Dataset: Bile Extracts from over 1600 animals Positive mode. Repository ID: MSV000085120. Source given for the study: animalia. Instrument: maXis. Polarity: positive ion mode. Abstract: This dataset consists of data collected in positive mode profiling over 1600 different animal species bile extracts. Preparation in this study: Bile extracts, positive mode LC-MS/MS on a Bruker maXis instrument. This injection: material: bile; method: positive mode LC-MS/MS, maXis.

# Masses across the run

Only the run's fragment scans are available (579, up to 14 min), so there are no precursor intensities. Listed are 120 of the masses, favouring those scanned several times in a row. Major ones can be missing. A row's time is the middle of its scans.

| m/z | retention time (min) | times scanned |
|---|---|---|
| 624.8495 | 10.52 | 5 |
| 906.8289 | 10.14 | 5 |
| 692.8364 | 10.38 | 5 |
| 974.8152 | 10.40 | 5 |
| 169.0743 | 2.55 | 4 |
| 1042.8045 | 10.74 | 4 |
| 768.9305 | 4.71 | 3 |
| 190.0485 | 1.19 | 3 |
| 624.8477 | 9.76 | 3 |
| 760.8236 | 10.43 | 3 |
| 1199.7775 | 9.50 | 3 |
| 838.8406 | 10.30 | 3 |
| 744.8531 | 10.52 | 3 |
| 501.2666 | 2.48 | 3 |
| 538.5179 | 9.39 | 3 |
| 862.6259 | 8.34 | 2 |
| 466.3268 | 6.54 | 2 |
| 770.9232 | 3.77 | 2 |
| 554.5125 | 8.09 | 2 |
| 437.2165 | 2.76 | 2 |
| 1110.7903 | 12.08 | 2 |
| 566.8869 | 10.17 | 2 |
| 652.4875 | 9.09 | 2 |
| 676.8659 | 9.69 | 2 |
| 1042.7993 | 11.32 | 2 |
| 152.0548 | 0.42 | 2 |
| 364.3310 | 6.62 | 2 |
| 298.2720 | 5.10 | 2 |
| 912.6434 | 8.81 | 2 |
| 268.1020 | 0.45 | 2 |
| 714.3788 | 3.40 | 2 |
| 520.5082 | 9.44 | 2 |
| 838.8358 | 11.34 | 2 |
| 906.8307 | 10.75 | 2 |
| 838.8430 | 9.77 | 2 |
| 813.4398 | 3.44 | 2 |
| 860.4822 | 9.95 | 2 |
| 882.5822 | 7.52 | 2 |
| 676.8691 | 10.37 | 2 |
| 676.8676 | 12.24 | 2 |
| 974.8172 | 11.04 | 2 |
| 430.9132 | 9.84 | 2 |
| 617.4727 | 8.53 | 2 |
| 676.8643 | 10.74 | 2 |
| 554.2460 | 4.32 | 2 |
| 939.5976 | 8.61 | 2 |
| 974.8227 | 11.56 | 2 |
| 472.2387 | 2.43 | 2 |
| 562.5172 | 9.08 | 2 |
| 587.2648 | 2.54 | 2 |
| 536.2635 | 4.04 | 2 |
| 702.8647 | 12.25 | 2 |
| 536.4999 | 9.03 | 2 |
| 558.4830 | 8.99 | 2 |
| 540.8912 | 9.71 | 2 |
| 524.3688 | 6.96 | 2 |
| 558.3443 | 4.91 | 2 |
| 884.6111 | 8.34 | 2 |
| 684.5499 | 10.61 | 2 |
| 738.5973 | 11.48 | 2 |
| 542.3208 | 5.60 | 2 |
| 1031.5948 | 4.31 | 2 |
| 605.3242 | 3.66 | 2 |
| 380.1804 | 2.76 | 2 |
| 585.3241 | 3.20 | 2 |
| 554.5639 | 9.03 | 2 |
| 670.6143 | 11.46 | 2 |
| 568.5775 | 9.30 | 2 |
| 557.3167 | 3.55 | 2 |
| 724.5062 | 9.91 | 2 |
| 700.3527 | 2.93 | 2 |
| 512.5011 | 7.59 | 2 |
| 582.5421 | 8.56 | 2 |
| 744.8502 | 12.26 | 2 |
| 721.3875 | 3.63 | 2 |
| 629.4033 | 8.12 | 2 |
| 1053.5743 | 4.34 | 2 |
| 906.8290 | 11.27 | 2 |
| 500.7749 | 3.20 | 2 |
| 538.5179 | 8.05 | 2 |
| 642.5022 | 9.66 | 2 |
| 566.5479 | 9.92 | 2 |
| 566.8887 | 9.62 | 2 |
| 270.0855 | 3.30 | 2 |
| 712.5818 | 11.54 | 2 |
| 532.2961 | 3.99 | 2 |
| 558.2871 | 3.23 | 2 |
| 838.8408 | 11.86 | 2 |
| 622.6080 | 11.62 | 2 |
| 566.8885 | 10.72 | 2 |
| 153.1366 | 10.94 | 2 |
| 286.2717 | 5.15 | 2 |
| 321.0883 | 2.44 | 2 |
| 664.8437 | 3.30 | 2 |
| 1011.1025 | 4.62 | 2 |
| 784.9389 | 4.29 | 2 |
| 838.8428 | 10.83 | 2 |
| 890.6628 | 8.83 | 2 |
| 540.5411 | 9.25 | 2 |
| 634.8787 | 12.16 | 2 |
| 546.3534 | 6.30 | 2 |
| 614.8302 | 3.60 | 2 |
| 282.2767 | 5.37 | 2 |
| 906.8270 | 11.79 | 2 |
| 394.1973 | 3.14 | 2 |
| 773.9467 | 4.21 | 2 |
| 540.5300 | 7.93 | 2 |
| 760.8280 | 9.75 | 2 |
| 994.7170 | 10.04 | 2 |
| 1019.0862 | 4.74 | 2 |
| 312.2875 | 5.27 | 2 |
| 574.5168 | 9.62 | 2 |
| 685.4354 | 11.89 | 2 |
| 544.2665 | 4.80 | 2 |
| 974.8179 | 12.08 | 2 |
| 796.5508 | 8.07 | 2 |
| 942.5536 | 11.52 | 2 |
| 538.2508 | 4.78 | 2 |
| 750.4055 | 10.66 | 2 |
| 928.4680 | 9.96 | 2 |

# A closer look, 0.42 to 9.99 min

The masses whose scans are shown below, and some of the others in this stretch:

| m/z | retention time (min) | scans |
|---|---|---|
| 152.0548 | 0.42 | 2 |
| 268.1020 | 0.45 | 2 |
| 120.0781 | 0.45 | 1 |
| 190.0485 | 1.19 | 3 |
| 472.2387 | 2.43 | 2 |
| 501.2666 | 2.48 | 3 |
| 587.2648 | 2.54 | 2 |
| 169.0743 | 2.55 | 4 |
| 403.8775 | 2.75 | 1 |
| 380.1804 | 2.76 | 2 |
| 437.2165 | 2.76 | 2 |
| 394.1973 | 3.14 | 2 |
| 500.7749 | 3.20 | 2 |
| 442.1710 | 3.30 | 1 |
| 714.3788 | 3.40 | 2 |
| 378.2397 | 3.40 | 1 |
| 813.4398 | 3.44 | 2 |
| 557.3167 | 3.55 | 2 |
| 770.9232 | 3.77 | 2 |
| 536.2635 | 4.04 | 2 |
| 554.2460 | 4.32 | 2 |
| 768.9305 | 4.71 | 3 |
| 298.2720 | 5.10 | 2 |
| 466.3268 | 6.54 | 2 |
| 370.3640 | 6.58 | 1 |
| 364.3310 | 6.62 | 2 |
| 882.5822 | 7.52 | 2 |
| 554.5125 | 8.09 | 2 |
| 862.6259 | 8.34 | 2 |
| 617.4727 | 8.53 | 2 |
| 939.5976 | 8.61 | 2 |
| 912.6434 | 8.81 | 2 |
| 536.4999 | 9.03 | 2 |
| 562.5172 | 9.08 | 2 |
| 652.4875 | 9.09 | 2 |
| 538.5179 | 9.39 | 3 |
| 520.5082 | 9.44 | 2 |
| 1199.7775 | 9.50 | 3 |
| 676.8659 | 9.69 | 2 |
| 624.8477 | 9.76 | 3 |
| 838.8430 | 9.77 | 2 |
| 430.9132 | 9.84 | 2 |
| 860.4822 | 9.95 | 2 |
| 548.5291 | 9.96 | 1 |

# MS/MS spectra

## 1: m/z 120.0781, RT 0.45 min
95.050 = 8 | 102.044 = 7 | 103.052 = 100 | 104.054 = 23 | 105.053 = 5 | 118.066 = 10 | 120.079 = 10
Ranked ion formulas (unconfirmed): C6H11NNa+ 0.09. Mass differences fit NH3 to 103.052.

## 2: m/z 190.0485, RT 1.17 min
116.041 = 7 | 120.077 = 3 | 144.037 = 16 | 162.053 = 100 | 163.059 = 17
C10H8NO3+; most likely C10H7NO3 as [M+H]+. No structure assigned. A better scan would help confirm this. (p = 0.75).
Structure candidates for C10H7NO3 [M+H]+, most likely first:
Kynurenic acid, O=C(O)c1cc(=O)c2ccccc2[nH]1: 11%
8-hydroxy-2-quinolinecarboxylic acid, O=C(O)c1ccc2cccc(O)c2n1: 4%
none of these: 85%
Peak assignments:
162.053 C9H8NO2+ loss of CO

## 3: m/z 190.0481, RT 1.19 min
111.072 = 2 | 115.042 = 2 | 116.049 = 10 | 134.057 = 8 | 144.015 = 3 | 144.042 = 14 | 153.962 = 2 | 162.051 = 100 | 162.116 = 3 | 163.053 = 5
Ion formula C10H8NO3+; adduct and structure open. A better scan would help confirm this.

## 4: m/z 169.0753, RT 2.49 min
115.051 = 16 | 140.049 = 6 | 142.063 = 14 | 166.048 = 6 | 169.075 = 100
[M+H]+ of C11H8N2; best candidate, uncertain: Norharman, c1ccc2c(c1)[nH]c1cnccc12.

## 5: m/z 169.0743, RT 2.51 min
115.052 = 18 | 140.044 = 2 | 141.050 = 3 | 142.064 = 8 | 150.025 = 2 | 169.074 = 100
Ion formula C11H9N2+; adduct and structure open. A better scan would help confirm this.

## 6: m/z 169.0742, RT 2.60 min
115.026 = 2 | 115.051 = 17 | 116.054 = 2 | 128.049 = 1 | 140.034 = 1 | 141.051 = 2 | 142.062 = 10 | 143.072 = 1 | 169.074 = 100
Ion formula C11H9N2+; adduct and structure open. A better scan would help confirm this.

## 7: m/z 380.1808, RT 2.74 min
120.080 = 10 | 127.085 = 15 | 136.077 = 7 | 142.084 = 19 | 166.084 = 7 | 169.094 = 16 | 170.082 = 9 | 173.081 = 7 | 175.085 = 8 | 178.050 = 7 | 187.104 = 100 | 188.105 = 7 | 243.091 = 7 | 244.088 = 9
Ion formula C18H26N3O6+; adduct and structure open. A better scan would help confirm this. Much of the strong signal is not assigned to this ion.

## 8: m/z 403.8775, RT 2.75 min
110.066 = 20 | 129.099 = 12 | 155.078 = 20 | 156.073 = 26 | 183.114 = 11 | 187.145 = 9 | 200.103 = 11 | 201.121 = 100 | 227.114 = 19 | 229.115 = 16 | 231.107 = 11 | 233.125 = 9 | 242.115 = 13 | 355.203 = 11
Not annotated.

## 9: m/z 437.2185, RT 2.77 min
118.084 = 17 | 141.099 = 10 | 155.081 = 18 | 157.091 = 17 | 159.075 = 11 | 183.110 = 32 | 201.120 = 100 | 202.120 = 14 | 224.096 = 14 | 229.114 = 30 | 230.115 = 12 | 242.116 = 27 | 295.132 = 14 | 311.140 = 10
Low-mass fragments fit 118.084 C5H12NO2+.

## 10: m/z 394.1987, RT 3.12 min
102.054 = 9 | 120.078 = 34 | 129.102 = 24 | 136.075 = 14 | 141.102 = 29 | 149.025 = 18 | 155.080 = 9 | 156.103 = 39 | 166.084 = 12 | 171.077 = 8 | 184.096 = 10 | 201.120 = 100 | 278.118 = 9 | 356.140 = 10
C19H28N3O6+; most likely C19H27N3O6 as [M+H]+. No structure assigned. A better scan would help confirm this. (p = 0.89).
Peak assignments:
102.054 C4H8NO2+
129.102 C6H13N2O+
136.075 C8H10NO+
141.102 C7H13N2O+
155.080 C7H11N2O2+
166.084 C9H12NO2+
171.077 C7H11N2O3+
184.096 C9H14NO3+
201.120 C9H17N2O3+
278.118 C18H16NO2+

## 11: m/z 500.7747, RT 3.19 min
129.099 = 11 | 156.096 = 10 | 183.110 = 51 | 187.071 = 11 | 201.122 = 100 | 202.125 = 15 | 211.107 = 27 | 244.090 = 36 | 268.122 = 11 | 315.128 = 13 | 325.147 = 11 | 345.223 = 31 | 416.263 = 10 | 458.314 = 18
Unassigned.

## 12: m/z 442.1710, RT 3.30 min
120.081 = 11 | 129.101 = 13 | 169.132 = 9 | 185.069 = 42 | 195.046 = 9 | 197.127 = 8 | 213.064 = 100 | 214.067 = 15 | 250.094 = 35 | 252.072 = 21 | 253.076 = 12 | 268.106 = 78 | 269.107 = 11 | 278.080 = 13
Unassigned.

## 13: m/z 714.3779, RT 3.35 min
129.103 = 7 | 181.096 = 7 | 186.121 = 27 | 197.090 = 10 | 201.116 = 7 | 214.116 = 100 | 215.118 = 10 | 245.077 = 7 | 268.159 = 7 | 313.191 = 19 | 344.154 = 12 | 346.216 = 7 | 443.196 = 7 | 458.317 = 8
Not annotated.

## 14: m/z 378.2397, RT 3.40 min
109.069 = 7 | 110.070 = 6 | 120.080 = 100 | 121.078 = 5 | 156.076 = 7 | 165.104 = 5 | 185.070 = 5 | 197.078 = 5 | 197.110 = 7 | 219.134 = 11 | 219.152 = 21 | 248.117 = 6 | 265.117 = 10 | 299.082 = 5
Tentative composition C20H32N3O4+. A better scan would help confirm this. (p = 0.74).
Structure candidates for C20H31N3O4 [M+H]+, most likely first:
Phe-Val-Ile, CCC(C)C(NC(=O)C(NC(=O)C(N)Cc1ccccc1)C(C)C)C(=O)O: 10%
Phe-Ile-Val, CCC(C)C(NC(=O)C(N)Cc1ccccc1)C(=O)NC(C(=O)O)C(C)C: 6%
Val-Phe-Ile, CCC(C)C(NC(=O)C(Cc1ccccc1)NC(=O)C(N)C(C)C)C(=O)O: 4%
Phe-Leu-Val, CC(C)CC(NC(=O)C(N)Cc1ccccc1)C(=O)NC(C(=O)O)C(C)C: 4%
none of these: 76%
Peak assignments:
110.070 C5H8N3+
120.080 C8H10N+
156.076 C6H10N3O2+
185.070 C11H9N2O+
197.078 C10H13O4+
265.117 C13H17N2O4+

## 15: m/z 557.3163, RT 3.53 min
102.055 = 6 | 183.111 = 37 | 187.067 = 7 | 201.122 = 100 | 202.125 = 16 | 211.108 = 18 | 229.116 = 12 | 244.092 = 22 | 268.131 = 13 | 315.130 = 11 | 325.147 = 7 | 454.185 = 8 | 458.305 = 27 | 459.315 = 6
Low-mass fragments fit 102.055 C4H8NO2+.

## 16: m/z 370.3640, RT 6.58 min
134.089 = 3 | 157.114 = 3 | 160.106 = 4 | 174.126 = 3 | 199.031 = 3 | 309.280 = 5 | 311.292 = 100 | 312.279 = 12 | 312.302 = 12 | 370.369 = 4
[M]+ of C23H48NO2; a weak lead is Choline stearate, CCCCCCCCCCCCCCCCCC(=O)OCC[N+](C)(C)C or something close to it. A better scan would help confirm this. (p = 0.62).
Peak assignments:
311.292 C20H39O2+ loss of C3H9N
370.369 C23H48NO2+ precursor

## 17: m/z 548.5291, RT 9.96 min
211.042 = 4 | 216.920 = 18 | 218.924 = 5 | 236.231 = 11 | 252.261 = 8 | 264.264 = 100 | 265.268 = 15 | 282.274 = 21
Tentative composition C36H68NO2+. The selected precursor is its M+2 isotope peak. (p = 0.52)

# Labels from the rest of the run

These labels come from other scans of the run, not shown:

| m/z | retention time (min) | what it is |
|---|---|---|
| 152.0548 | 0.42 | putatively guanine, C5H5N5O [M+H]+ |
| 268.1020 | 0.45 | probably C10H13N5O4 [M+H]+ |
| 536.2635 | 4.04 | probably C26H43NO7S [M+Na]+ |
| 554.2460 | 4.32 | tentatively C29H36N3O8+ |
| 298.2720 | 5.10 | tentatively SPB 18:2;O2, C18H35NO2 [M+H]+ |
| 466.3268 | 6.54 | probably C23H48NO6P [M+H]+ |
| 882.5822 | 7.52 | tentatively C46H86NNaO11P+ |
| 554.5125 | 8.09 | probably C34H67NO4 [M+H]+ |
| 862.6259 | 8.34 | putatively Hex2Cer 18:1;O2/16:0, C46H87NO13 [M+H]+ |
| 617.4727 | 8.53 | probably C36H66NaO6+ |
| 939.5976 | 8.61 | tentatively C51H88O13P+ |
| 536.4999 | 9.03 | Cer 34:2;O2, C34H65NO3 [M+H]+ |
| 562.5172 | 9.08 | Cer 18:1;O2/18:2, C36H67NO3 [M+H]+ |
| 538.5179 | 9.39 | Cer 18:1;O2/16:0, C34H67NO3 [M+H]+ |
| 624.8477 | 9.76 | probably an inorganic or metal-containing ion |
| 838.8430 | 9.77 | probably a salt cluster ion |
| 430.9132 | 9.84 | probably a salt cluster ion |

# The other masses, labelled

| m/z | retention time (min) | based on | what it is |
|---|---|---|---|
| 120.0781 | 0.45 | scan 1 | no label |
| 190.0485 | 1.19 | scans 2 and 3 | probably C10H7NO3 [M+H]+ |
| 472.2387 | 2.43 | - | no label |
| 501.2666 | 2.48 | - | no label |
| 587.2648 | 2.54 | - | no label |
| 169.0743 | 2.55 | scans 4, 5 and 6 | tentatively Norharman, C11H8N2 [M+H]+ |
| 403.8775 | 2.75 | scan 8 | no label |
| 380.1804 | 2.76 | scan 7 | probably C18H26N3O6+ (the spectrum may be mixed) |
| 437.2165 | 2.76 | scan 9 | no label |
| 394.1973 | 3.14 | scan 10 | probably C19H27N3O6 [M+H]+ |
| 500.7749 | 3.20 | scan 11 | no label |
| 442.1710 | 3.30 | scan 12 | no label |
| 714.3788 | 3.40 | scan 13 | no label |
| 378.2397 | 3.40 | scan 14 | tentatively C20H32N3O4+ |
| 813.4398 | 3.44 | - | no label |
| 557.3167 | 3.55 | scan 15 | no label |
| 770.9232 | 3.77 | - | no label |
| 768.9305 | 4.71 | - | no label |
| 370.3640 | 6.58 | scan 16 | tentatively Choline stearate or an isomer, C23H48NO2 [M]+ |
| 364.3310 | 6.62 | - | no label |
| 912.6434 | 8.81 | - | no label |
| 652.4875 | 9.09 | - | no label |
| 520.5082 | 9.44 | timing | probably [M+H-H2O]+ of the molecule that gives 538.5179 (Cer 18:1;O2/16:0) |
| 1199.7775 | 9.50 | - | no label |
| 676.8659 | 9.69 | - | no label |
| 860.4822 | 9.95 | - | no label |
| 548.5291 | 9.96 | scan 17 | perhaps an isotope peak of C36H68NO2+ |

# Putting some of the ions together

- At 9.39 min, 2 masses probably come from one molecule, Cer 18:1;O2/16:0 (C34H67NO3): 538.5179 [M+H]+ and 520.5082 [M+H-H2O]+.